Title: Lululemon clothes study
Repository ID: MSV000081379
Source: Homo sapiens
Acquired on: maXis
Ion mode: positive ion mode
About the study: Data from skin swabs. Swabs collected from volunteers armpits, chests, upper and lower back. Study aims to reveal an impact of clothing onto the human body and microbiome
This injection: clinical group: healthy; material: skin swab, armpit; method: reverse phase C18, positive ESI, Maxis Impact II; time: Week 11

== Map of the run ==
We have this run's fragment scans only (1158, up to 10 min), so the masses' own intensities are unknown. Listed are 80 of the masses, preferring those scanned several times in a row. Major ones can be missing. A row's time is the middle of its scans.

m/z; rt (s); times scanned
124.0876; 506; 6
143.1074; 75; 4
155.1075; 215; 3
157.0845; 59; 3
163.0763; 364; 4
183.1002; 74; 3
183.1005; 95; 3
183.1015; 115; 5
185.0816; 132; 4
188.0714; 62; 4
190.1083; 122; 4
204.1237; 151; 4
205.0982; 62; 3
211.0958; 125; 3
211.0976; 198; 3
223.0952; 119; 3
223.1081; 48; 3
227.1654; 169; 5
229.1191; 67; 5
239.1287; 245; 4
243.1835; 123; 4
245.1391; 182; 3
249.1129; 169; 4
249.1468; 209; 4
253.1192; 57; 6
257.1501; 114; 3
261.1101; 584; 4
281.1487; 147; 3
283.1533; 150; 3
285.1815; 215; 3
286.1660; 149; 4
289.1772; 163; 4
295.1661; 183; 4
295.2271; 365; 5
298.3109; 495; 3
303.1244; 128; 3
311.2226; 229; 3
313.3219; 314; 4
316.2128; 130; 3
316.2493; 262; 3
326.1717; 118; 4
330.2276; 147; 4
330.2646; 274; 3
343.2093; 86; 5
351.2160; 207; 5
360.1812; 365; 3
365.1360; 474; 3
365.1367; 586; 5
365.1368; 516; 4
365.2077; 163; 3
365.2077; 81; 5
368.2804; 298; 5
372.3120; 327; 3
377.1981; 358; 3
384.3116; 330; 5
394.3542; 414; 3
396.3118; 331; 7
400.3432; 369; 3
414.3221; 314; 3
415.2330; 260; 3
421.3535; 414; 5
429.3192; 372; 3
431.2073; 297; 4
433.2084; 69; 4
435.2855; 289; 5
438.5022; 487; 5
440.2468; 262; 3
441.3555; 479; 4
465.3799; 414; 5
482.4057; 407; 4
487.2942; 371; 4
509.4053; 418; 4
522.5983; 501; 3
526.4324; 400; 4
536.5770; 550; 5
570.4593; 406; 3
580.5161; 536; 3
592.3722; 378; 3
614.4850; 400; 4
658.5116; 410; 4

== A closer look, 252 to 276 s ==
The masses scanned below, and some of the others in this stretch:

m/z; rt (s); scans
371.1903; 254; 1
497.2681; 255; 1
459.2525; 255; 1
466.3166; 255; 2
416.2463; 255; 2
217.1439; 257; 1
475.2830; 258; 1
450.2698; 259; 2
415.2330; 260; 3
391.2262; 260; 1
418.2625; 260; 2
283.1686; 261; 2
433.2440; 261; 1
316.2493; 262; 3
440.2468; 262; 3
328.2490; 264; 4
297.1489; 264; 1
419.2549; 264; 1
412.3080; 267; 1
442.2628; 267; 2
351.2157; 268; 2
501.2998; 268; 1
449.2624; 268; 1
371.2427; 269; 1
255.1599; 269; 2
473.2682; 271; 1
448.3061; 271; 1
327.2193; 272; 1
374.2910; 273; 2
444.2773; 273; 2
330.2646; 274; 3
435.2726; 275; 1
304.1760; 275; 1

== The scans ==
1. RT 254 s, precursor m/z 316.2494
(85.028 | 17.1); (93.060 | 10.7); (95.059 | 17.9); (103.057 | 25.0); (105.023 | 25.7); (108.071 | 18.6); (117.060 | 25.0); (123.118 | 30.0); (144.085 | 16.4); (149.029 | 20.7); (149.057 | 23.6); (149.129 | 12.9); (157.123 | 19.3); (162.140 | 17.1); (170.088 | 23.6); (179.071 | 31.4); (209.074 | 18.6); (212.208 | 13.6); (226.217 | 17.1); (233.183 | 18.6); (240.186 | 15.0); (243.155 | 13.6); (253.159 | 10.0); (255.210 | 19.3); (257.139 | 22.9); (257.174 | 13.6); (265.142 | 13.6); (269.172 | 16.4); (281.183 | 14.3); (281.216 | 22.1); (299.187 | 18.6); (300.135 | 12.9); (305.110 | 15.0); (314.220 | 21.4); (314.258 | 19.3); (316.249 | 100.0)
Tentative composition C17H34NO4+. This scan alone may not settle the call. Some main peaks are unassigned, so the spectrum may be mixed.

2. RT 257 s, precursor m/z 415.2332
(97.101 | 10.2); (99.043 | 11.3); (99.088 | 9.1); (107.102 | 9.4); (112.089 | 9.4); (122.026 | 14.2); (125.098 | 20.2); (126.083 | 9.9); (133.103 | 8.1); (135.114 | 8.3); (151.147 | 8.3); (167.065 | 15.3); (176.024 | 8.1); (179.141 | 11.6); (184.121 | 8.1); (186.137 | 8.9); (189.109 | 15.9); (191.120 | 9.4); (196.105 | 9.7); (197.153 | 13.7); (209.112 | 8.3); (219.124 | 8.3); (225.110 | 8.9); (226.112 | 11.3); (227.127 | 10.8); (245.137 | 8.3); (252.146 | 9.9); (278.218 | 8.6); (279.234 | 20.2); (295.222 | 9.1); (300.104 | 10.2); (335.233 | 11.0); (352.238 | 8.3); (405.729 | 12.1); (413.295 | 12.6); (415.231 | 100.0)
Tentative composition C21H35O8+. This scan alone may not settle the call.

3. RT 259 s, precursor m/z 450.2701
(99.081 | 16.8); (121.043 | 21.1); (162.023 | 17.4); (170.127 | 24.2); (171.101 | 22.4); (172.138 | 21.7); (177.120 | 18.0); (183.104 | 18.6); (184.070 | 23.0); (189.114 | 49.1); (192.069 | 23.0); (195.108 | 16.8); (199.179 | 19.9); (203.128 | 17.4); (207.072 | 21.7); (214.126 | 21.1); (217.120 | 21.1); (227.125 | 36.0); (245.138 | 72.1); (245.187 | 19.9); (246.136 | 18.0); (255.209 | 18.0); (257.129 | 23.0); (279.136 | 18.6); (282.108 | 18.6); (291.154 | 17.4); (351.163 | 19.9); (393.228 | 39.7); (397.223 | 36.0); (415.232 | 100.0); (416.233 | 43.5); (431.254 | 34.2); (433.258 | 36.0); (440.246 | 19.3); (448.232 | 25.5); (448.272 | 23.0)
The ion is C21H40NO9+. Class: Glycerolipids. This scan alone may not settle the call.
Peak formulas, by exact mass:
- 99.081 C6H11O+
- 171.101 C9H15O3+
- 189.114 C9H17O4+
- 203.128 C10H19O4+
- 217.120 C14H17O2+
- 227.125 C12H19O4+
- 245.138 C12H21O5+
- 245.187 C17H25O+
- 246.136 C11H20NO5+
- 255.209 C19H27+
- 351.163 C15H27O9+
- 397.223 C21H33O7+
- 415.232 C21H35O8+

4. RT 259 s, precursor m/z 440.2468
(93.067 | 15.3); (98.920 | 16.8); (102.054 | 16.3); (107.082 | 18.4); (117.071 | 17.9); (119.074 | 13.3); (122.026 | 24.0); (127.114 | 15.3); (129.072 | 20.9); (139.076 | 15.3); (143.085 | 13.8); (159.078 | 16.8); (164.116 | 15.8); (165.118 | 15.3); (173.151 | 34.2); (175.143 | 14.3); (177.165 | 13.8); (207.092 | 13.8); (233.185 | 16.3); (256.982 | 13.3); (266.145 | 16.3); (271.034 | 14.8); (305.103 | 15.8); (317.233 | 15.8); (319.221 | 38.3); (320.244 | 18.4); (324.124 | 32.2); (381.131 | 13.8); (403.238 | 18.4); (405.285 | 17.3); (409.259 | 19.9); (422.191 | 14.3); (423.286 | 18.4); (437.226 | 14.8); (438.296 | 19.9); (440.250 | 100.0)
Tentative composition C23H38NO5S+. This scan alone may not settle the call.

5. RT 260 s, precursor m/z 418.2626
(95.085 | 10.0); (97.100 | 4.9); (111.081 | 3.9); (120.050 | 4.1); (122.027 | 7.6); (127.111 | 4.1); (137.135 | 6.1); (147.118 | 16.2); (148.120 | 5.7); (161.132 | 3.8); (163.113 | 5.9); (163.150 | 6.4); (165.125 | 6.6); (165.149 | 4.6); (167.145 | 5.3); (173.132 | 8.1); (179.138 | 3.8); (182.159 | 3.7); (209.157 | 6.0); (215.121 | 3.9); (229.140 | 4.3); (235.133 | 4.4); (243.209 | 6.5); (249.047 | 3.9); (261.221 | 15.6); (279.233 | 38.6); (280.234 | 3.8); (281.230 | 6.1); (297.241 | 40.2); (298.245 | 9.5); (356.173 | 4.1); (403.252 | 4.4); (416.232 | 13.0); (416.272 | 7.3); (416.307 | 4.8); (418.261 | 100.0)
Likely formula C21H39NO5S ([M+H]+, ion C21H40NO5S+). This scan alone may not settle the call.
Peak formulas, by exact mass:
- 95.085 C7H11+
- 97.100 C7H13+
- 111.081 C7H11O+
- 120.050 C4H10NOS+
- 122.027 C3H8NO2S+
- 127.111 C8H15O+
- 147.118 C11H15+
- 161.132 C12H17+
- 163.150 C12H19+
- 167.145 C11H19O+
- 173.132 C13H17+
- 243.209 C18H27+
- 261.221 C18H29O+
- 279.233 C18H31O2+
- 281.230 C18H33S+
- 297.241 C18H33O3+
- 418.261 C21H40NO5S+ precursor

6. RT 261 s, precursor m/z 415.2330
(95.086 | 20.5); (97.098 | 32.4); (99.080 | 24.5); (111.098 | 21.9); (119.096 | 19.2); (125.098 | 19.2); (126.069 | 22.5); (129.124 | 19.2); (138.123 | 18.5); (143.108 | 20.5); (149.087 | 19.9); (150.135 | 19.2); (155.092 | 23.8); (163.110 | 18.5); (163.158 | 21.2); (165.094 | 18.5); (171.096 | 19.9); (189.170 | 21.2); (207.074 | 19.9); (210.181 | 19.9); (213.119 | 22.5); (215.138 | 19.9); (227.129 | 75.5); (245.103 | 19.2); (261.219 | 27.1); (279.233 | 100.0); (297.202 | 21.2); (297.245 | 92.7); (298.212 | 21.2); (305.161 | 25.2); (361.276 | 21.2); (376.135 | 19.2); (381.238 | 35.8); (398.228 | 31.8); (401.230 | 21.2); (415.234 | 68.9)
Tentative composition C21H35O8+. This scan alone may not settle the call.

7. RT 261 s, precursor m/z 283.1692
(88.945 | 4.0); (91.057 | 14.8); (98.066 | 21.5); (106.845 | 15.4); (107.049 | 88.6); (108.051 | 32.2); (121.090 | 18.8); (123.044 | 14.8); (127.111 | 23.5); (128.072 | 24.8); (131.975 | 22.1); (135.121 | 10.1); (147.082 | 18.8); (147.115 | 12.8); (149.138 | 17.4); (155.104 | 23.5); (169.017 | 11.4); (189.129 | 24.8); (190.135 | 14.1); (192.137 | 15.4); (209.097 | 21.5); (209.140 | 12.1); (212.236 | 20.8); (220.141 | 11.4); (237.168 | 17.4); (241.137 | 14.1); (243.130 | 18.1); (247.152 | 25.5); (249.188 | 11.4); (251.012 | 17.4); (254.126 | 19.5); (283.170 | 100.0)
Tentative composition C19H23O2+.

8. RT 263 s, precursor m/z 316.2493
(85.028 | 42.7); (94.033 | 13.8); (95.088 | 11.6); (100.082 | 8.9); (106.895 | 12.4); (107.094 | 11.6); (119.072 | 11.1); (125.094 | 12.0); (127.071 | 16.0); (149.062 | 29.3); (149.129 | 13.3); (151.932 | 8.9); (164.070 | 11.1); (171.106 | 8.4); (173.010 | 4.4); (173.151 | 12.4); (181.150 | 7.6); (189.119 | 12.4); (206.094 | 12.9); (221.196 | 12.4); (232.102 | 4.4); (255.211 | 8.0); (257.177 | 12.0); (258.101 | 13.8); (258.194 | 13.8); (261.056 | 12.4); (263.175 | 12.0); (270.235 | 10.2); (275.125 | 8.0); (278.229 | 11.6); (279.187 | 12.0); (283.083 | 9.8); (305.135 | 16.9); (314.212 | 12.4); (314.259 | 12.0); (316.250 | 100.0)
Tentative composition C17H34NO4+. This scan alone may not settle the call. Some main peaks are unassigned, so the spectrum may be mixed.

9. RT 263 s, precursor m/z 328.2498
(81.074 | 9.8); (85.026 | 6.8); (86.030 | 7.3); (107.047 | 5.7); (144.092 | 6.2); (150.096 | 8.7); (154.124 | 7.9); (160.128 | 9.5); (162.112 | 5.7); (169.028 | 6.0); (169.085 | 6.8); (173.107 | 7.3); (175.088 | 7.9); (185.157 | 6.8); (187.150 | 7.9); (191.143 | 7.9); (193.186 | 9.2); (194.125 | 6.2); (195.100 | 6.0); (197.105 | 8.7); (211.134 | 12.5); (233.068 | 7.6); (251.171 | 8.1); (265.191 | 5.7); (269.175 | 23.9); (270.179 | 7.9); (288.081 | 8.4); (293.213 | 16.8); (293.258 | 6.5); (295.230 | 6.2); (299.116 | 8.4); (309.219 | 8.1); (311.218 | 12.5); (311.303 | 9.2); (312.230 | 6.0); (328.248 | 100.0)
Tentative composition C18H34NO4+. This scan alone may not settle the call.

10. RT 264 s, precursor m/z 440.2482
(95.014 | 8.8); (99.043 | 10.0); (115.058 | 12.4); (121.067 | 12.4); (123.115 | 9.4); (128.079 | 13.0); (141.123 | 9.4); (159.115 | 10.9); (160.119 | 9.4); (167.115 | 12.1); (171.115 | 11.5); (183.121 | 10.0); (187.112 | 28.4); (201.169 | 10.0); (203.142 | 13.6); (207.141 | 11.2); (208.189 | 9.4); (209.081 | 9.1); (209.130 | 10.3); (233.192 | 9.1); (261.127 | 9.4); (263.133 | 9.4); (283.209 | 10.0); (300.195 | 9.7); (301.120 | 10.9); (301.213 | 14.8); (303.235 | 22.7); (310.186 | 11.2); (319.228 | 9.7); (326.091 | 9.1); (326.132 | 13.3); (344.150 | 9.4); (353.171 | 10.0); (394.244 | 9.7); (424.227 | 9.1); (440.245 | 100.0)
Elutes with scan 5, and together they fit one molecule, C21H39NO5S, as [M+H]+ there and [M+Na]+ here. From this scan alone: Tentative composition C23H38NO5S+. This scan alone may not settle the call.
Peak formulas, by exact mass:
- 95.014 C5H3O2+
- 99.043 C5H7O2+
- 115.058 C6H11S+
- 121.067 C5H13OS+
- 123.115 C9H15+
- 159.115 C12H15+
- 183.121 C11H19S+
- 187.112 C13H15O+
- 201.169 C12H25S+
- 203.142 C14H19O+
- 207.141 C10H23O2S+
- 209.081 C11H13O4+
- 263.133 C12H23O4S+
- 300.195 C19H26NO2+
- 301.213 C20H29O2+
- 310.186 C17H28NO2S+
- 344.150 C16H26NO5S+
- 394.244 C22H36NO3S+
- 440.245 C23H38NO5S+ precursor

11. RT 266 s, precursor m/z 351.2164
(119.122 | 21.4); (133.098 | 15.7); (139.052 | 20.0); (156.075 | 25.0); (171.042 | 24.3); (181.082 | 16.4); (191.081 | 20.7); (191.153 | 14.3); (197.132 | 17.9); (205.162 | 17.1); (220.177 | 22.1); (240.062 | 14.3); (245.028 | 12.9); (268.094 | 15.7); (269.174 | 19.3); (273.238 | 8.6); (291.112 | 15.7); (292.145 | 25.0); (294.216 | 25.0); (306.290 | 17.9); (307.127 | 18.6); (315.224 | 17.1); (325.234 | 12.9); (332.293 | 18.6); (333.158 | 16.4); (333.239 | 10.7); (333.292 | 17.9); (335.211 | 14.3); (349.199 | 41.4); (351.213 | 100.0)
Tentative composition C20H31O5+. This scan alone may not settle the call. Some main peaks are unassigned, so the spectrum may be mixed.

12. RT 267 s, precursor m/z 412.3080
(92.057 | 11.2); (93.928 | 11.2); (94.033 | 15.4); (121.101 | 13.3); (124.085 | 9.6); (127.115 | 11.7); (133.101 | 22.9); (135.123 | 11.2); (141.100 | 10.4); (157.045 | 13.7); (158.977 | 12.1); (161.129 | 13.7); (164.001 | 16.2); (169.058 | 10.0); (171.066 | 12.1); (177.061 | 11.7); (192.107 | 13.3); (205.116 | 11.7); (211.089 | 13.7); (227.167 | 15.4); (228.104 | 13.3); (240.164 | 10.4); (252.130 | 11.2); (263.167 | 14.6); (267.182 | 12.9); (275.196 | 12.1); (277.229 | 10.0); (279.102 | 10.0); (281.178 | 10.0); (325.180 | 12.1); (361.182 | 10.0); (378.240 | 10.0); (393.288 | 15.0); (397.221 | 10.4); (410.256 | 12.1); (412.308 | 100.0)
Tentative composition C23H42NO5+. This scan alone may not settle the call.

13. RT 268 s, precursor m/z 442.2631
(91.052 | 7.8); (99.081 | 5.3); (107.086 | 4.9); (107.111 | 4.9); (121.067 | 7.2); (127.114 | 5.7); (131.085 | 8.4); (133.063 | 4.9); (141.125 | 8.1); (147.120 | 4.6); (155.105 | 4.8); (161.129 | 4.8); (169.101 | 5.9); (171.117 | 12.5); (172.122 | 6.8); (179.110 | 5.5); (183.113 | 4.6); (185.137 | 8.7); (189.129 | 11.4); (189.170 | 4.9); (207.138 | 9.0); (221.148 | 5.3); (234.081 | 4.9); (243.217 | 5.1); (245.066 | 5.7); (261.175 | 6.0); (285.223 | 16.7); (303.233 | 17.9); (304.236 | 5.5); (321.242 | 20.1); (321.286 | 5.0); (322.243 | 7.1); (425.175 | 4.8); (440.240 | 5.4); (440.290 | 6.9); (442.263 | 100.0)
Likely formula C23H39NO5S ([M+H]+, ion C23H40NO5S+). This scan alone may not settle the call.
Peak formulas, by exact mass:
- 99.081 C6H11O+
- 107.086 C8H11+
- 131.085 C10H11+
- 133.063 C9H9O+
- 147.120 C8H19S+
- 169.101 C13H13+
- 171.117 C13H15+
- 179.110 C8H19O2S+
- 185.137 C11H21S+
- 207.138 C13H19O2+
- 234.081 C9H16NO4S+
- 321.242 C20H33O3+
- 442.263 C23H40NO5S+ precursor

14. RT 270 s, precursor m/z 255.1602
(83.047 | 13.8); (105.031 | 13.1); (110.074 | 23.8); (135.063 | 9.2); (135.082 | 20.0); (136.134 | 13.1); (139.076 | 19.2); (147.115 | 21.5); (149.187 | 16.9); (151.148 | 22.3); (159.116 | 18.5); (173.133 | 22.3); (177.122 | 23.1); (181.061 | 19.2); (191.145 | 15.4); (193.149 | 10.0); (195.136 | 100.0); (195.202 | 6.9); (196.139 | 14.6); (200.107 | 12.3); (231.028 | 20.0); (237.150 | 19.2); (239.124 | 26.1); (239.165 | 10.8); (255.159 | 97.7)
Tentative composition C14H23O4+. This scan alone may not settle the call.
Peak formulas, by exact mass:
- 135.082 C9H11O+
- 139.076 C8H11O2+
- 151.148 C11H19+
- 159.116 C12H15+
- 173.133 C13H17+
- 191.145 C13H19O+
- 195.136 C12H19O2+
- 237.150 C14H21O3+
- 255.159 C14H23O4+ precursor

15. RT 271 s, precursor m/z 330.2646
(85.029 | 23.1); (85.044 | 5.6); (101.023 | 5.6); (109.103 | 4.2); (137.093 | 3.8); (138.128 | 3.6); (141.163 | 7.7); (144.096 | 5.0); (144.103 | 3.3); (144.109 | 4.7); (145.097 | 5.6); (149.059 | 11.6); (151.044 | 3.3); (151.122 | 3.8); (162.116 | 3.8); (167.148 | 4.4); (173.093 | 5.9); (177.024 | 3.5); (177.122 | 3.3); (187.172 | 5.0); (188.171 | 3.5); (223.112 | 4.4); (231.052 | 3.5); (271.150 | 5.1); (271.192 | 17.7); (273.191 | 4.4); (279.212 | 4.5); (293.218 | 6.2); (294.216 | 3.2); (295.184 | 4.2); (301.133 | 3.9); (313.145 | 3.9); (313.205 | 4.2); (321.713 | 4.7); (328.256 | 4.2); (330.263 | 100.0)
acylcarnitine; CAR 11:0; C18H35NO4; [M+H]+.
Peak formulas, by exact mass:
- 85.029 C4H5O2+
- 101.023 C4H5O3+
- 138.128 C9H16N+
- 141.163 C10H21+
- 144.103 C7H14NO2+
- 149.059 C9H9O2+
- 271.192 C15H27O4+

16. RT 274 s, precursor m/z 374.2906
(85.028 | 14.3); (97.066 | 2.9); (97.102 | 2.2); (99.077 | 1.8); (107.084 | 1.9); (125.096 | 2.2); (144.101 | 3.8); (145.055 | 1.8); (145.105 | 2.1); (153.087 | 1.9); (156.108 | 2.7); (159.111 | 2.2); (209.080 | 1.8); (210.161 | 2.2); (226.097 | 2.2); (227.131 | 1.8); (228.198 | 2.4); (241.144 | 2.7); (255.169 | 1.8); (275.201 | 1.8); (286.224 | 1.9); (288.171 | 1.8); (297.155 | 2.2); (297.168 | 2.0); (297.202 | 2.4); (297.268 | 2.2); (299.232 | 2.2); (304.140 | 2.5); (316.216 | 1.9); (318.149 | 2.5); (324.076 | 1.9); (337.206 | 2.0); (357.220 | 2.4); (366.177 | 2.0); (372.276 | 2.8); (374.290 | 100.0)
Level 3: CAR 13:0;O | C20H39NO5 | [M+H]+.
Peak formulas, by exact mass:
- 85.028 C4H5O2+
- 97.066 C6H9O+
- 97.102 C7H13+
- 107.084 C8H11+
- 125.096 C8H13O+
- 144.101 C7H14NO2+
- 228.198 C13H26NO2+
- 275.201 C18H27O2+
- 316.216 C16H30NO5+
- 374.290 C20H40NO5+ precursor

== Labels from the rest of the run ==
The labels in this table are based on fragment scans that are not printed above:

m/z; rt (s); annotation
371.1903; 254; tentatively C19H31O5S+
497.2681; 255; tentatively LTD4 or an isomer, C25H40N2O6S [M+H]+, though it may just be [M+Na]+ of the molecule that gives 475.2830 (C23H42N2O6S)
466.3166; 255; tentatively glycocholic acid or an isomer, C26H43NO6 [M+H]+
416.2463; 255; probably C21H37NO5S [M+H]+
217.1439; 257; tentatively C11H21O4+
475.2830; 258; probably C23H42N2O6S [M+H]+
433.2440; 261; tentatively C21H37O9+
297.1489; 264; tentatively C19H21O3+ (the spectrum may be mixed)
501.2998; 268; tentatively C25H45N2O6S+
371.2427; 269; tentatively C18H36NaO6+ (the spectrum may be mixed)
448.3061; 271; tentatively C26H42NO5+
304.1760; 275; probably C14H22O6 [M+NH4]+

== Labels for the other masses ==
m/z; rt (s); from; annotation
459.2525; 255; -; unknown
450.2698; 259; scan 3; probably C21H40NO9+
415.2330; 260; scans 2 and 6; tentatively C21H35O8+
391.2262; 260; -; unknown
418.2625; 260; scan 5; probably C21H39NO5S [M+H]+
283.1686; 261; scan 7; tentatively C19H23O2+
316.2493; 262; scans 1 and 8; tentatively C17H34NO4+ (the spectrum may be mixed)
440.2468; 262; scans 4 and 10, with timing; tentatively C23H38NO5S+, though it may just be [M+Na]+ of the molecule that gives 418.2625 (C21H39NO5S)
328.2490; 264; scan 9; tentatively C18H34NO4+
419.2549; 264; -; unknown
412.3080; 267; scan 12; tentatively C23H42NO5+
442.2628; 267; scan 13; probably C23H39NO5S [M+H]+
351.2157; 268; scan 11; tentatively C20H31O5+ (the spectrum may be mixed)
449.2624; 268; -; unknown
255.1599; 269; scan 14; tentatively C14H23O4+
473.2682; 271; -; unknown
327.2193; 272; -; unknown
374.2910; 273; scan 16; CAR 13:0;O, C20H39NO5 [M+H]+
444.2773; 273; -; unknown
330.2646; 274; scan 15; CAR 11:0, C18H35NO4 [M+H]+
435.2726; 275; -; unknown